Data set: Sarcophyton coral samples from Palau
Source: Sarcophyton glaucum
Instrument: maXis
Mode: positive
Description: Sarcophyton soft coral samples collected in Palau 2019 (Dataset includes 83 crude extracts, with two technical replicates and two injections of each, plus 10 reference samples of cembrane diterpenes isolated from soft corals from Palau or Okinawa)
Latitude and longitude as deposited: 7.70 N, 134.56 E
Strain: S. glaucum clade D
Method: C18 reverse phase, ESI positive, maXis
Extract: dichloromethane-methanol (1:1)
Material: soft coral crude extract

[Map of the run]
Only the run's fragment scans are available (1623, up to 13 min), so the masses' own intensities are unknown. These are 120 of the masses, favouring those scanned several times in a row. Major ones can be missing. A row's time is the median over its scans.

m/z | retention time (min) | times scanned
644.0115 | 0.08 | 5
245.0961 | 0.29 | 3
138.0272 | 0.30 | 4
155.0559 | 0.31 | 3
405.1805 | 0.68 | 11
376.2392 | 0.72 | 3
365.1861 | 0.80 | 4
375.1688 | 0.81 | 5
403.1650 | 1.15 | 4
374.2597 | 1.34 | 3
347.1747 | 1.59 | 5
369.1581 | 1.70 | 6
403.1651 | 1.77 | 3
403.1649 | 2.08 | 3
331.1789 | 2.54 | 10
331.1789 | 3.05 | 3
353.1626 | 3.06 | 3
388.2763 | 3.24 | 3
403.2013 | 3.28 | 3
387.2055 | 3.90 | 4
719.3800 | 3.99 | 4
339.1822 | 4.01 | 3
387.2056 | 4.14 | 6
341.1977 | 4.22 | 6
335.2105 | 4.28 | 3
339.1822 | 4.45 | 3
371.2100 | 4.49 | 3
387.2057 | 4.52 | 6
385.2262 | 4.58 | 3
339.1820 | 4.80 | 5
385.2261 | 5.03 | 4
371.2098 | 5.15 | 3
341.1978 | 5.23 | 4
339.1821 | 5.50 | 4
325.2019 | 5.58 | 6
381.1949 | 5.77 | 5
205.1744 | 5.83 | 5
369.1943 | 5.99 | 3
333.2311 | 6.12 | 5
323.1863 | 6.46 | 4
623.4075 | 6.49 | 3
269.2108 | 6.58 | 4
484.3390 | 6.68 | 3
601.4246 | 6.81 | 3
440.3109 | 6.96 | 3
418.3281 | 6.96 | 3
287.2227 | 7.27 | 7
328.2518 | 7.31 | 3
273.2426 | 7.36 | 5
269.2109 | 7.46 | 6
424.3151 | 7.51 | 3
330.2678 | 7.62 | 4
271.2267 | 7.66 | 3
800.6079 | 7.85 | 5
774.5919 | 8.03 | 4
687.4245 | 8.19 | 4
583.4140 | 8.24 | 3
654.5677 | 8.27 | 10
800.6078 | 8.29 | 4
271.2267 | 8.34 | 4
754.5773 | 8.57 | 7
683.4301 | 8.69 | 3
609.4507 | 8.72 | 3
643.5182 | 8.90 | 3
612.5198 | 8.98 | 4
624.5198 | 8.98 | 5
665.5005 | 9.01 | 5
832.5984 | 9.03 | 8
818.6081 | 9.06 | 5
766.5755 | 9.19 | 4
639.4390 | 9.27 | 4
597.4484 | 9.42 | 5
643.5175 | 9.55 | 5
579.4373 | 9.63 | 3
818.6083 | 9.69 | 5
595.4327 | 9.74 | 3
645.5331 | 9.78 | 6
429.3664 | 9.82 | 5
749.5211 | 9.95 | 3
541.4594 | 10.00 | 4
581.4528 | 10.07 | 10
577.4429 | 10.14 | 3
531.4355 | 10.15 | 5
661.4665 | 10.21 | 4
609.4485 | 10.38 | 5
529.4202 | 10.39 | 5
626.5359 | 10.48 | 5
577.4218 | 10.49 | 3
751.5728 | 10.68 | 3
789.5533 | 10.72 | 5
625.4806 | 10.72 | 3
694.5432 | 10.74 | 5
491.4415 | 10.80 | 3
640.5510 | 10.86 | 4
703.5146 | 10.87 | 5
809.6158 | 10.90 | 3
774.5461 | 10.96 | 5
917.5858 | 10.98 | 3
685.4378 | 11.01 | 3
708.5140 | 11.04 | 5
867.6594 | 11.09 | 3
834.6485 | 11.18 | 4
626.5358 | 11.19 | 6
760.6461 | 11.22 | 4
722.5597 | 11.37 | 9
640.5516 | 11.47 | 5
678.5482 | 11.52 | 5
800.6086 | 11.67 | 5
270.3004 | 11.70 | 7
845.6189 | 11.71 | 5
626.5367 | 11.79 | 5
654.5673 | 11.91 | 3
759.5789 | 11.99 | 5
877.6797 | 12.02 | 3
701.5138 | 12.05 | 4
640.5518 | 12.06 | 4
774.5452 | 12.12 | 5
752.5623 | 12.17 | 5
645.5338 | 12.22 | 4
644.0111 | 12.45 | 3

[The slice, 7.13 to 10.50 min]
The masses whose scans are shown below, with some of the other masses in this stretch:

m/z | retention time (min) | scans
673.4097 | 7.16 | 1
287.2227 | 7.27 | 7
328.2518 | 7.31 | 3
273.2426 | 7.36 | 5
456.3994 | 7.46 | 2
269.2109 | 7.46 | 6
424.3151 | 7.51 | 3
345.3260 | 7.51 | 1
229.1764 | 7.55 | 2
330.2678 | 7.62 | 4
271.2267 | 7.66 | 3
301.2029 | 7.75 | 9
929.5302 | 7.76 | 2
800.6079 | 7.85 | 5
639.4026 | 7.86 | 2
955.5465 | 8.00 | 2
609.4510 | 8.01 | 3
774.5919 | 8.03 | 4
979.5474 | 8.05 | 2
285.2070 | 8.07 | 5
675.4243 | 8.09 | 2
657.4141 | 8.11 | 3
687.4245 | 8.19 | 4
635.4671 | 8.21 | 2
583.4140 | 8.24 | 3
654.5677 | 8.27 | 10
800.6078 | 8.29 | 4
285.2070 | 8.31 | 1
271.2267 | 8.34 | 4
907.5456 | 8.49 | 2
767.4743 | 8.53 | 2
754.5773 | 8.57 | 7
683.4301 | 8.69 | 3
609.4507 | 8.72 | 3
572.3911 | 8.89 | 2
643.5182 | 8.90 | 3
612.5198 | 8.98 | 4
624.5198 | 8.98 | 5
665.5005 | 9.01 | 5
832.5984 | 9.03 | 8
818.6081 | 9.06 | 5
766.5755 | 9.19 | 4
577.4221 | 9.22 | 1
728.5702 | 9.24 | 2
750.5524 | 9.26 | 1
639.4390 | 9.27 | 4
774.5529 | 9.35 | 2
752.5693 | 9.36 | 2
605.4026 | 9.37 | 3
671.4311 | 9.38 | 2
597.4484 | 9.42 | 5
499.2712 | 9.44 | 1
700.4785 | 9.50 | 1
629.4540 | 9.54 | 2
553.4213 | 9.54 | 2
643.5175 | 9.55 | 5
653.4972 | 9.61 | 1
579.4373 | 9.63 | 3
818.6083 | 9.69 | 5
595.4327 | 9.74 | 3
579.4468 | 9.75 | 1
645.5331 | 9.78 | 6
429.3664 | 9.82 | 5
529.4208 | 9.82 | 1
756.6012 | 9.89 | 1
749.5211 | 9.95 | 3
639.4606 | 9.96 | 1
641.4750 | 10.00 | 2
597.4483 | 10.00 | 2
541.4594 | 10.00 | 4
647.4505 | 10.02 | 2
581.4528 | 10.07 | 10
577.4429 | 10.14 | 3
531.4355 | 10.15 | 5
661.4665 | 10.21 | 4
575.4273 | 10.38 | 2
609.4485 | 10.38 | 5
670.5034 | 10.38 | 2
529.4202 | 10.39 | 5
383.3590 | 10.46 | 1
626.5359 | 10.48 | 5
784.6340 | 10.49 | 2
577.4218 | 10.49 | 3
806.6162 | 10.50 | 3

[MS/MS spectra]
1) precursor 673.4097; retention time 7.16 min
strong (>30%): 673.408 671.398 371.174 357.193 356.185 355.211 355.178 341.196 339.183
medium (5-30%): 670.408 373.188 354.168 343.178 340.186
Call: Ion formula probably C40H58NaO7+. This ion alone may not settle the call.

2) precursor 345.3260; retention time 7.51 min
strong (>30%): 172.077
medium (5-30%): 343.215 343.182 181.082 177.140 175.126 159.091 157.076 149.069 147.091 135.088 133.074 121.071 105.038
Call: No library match. No confident formula.

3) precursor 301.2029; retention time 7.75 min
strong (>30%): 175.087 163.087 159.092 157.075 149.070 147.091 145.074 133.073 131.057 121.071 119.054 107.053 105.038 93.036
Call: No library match. No confident formula.

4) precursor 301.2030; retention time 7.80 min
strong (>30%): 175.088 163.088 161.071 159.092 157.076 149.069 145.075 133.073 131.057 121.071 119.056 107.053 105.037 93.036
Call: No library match. No confident formula. By mass alone: 157.076 C10H9N2+.

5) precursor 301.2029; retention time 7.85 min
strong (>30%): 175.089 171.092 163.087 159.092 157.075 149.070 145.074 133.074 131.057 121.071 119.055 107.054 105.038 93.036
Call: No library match. No confident formula.

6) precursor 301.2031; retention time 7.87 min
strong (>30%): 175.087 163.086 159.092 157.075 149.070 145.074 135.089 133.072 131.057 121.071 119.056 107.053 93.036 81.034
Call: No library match. No confident formula.

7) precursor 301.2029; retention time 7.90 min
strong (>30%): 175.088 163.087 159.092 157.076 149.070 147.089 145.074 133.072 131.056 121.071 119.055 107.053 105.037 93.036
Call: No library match. No confident formula. By mass alone: 157.076 C10H9N2+.

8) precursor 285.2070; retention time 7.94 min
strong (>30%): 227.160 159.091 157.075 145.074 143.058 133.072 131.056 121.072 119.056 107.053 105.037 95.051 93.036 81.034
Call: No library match. No confident formula. By mass alone: 81.034 C5H5O+.

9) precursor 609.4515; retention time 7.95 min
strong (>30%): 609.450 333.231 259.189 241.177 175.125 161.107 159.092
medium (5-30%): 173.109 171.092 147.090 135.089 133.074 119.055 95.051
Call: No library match. No confident formula. By mass alone: 161.107 C10H13N2+.

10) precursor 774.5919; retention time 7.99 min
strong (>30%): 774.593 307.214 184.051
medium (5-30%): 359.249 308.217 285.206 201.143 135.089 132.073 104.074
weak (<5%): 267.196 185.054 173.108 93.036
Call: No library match. No confident formula.

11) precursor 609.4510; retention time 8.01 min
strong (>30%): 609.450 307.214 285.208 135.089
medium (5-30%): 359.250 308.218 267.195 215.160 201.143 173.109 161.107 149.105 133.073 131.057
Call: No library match. No confident formula. By mass alone: 161.107 C10H13N2+.

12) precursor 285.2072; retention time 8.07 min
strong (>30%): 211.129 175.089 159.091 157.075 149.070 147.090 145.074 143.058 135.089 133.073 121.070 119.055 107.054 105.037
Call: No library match. No confident formula. By mass alone: 157.075 C10H9N2+.

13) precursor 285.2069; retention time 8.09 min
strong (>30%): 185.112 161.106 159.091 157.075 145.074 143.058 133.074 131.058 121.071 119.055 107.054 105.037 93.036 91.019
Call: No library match. No confident formula.

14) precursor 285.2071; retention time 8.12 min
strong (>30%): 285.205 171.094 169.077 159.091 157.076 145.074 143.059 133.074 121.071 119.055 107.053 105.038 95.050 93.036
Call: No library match. No confident formula. By mass alone: 157.076 C10H9N2+.

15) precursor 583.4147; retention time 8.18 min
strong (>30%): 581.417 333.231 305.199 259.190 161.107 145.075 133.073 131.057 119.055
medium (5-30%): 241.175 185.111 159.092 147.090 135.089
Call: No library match. No confident formula.

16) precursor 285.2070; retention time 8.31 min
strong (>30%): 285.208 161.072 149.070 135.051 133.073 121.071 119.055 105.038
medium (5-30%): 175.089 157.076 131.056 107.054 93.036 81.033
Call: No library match. No confident formula. By mass alone: 157.076 C10H9N2+, 81.033 C5H5O+.

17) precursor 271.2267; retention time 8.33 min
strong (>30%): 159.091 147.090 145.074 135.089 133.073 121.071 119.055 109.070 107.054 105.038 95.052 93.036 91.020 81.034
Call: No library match. No confident formula.

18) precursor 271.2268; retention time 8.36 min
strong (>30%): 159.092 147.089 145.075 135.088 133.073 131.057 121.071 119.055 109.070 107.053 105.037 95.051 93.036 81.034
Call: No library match. No confident formula.

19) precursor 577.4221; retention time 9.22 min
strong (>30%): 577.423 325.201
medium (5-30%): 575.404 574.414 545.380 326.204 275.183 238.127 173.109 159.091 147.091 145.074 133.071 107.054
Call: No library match. No confident formula.

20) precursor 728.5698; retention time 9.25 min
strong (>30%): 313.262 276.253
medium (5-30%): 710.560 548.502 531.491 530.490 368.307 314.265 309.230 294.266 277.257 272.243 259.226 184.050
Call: Likely the lipid HexCer 35:2;O3 (C41H77NO9, [M+H]+). (p = 0.79).
Annotated peaks: m/z 259.226 C15H31O3+ | m/z 276.253 C15H34NO3+ | m/z 309.230 C18H31NO3+• | m/z 368.307 C26H40O+• | m/z 548.502 C35H66NO3+

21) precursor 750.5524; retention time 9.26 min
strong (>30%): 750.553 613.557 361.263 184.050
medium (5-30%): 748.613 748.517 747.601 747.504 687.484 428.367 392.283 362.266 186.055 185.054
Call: Appears at about the same time as scan 20, and the two masses fit one molecule, C41H77NO9, as [M+H]+ there and [M+Na]+ here. That would make the ion C41H77NNaO9+.

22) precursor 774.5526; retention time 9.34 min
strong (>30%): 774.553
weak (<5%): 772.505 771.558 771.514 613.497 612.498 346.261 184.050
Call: Likely the lipid HexCer 37:4;O3 (C43H77NO9, [M+Na]+). A better scan would help confirm this. (p = 0.78).
Annotated peaks: m/z 184.050 C10H9NaO2+• | m/z 774.553 C43H77NNaO9+ (precursor)

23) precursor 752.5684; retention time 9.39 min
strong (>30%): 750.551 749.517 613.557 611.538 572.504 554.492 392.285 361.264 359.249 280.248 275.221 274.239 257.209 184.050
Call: Elutes with scan 22, and the two masses fit one molecule, C43H77NO9, as [M+Na]+ there and [M+H]+ here. The ion is then C43H78NO9+.

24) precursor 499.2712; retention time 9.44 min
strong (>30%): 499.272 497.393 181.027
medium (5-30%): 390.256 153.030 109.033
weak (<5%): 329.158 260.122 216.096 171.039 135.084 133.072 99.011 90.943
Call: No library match. No confident formula. By mass alone: 171.039 C6H7N2O4+, 153.030 C6H5N2O3+.

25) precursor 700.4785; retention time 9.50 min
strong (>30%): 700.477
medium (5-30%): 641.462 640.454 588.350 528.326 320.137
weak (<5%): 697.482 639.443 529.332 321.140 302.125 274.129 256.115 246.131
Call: Ion formula probably C41H66NO8+. A better scan would help confirm this.

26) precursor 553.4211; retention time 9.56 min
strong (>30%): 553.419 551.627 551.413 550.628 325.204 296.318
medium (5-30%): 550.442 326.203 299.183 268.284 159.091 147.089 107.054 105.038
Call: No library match. No confident formula.

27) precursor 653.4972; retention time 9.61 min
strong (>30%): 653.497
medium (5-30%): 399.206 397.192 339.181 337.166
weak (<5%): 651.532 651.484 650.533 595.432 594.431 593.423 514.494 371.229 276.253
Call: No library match. No confident formula.

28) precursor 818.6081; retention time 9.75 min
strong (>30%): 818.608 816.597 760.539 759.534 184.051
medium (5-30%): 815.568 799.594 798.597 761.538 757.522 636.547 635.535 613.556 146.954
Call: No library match. No confident formula. Precursor loses C3H9N to 759.534.

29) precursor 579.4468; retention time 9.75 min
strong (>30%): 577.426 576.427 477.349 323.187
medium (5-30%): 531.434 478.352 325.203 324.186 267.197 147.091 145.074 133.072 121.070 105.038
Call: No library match. No confident formula.

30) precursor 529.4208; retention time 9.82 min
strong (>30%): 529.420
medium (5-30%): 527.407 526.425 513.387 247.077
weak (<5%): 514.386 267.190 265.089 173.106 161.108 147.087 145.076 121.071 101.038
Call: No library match. No confident formula. By mass alone: 161.108 C10H13N2+.

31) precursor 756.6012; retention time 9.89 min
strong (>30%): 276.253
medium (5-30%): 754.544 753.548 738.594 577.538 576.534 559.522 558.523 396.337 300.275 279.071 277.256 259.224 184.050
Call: Ion formula probably C43H82NO9+. A better scan would help confirm this. (p = 0.73).
Annotated peaks: m/z 276.253 C15H34NO3+ | m/z 279.071 C10H15O9+ | m/z 558.523 C37H68NO2+ | m/z 559.522 C41H67+ | m/z 576.534 C37H70NO3+

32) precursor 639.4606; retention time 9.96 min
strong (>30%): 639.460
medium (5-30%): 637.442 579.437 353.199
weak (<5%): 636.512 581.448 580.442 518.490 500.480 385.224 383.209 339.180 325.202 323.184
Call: Ion formula probably C38H64NaO6+.

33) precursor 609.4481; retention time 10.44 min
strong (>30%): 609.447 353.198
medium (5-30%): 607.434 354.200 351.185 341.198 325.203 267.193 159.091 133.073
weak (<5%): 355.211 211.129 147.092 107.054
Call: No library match. No confident formula.

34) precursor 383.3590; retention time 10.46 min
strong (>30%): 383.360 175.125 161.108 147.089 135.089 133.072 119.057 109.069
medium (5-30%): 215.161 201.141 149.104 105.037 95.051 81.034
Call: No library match. No confident formula. By mass alone: 161.108 C10H13N2+.

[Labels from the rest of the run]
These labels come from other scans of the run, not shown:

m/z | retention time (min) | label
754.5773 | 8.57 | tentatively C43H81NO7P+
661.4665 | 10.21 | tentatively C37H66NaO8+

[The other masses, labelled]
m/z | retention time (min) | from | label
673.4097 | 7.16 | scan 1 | tentatively C40H58NaO7+
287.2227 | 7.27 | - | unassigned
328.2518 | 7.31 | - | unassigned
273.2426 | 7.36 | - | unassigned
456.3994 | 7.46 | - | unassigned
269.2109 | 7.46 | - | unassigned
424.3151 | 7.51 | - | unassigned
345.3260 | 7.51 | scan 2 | unassigned
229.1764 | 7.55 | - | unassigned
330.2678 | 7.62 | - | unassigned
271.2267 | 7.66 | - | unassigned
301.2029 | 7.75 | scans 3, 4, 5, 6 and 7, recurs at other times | unassigned (perhaps background, or a peak's tail)
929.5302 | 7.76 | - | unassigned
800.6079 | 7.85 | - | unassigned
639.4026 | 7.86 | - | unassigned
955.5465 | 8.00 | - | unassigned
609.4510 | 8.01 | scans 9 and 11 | unassigned
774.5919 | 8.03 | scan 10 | unassigned
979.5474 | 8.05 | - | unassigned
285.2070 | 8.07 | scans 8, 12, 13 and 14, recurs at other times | unassigned (perhaps background, or a peak's tail)
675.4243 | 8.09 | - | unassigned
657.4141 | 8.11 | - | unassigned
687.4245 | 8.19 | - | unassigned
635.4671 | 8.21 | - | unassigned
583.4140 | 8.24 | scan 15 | unassigned
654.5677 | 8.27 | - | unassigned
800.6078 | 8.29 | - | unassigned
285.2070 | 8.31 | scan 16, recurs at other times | unassigned (perhaps background, or a peak's tail)
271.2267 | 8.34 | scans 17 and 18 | unassigned
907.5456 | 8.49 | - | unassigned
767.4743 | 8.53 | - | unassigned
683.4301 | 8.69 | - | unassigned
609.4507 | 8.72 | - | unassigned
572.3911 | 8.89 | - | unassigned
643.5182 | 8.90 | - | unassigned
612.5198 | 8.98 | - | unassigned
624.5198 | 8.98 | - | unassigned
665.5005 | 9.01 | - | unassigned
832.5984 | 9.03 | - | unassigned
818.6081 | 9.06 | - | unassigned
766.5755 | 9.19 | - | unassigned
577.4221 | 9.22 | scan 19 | unassigned
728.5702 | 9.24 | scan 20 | likely HexCer 35:2;O3, C41H77NO9 [M+H]+
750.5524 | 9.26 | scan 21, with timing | probably [M+Na]+ of the molecule that gives 728.5702 (likely HexCer 35:2;O3)
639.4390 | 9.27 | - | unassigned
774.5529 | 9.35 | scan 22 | likely HexCer 37:4;O3, C43H77NO9 [M+Na]+
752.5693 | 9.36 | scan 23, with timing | probably [M+H]+ of the molecule that gives 774.5529 (likely HexCer 37:4;O3)
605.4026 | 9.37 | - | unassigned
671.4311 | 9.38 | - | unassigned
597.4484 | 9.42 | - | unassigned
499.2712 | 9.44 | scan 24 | unassigned
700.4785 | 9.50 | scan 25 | tentatively C41H66NO8+
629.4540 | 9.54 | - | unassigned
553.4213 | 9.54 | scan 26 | unassigned
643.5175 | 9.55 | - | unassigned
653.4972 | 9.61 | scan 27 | unassigned
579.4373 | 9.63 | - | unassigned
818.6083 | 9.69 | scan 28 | unassigned
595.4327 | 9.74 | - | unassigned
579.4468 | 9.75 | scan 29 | unassigned
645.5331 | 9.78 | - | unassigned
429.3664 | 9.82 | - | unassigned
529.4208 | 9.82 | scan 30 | unassigned
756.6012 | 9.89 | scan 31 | tentatively C43H82NO9+
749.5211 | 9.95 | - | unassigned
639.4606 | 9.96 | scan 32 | tentatively C38H64NaO6+
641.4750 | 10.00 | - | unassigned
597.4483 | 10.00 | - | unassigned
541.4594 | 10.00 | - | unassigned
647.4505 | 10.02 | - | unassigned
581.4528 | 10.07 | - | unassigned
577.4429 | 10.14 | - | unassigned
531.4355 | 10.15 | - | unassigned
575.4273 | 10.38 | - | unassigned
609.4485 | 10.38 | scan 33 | unassigned
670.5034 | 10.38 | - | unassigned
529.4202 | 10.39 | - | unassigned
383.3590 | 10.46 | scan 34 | unassigned
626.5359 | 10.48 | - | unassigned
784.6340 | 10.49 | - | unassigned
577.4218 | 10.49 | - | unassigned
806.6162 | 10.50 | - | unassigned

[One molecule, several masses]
- At 9.24 min, 2 masses probably come from one molecule, likely HexCer 35:2;O3 (C41H77NO9): 728.5702 [M+H]+ and 750.5524 [M+Na]+.
- At 9.35 min, 2 masses probably come from one molecule, likely HexCer 37:4;O3 (C43H77NO9): 774.5529 [M+Na]+ and 752.5693 [M+H]+.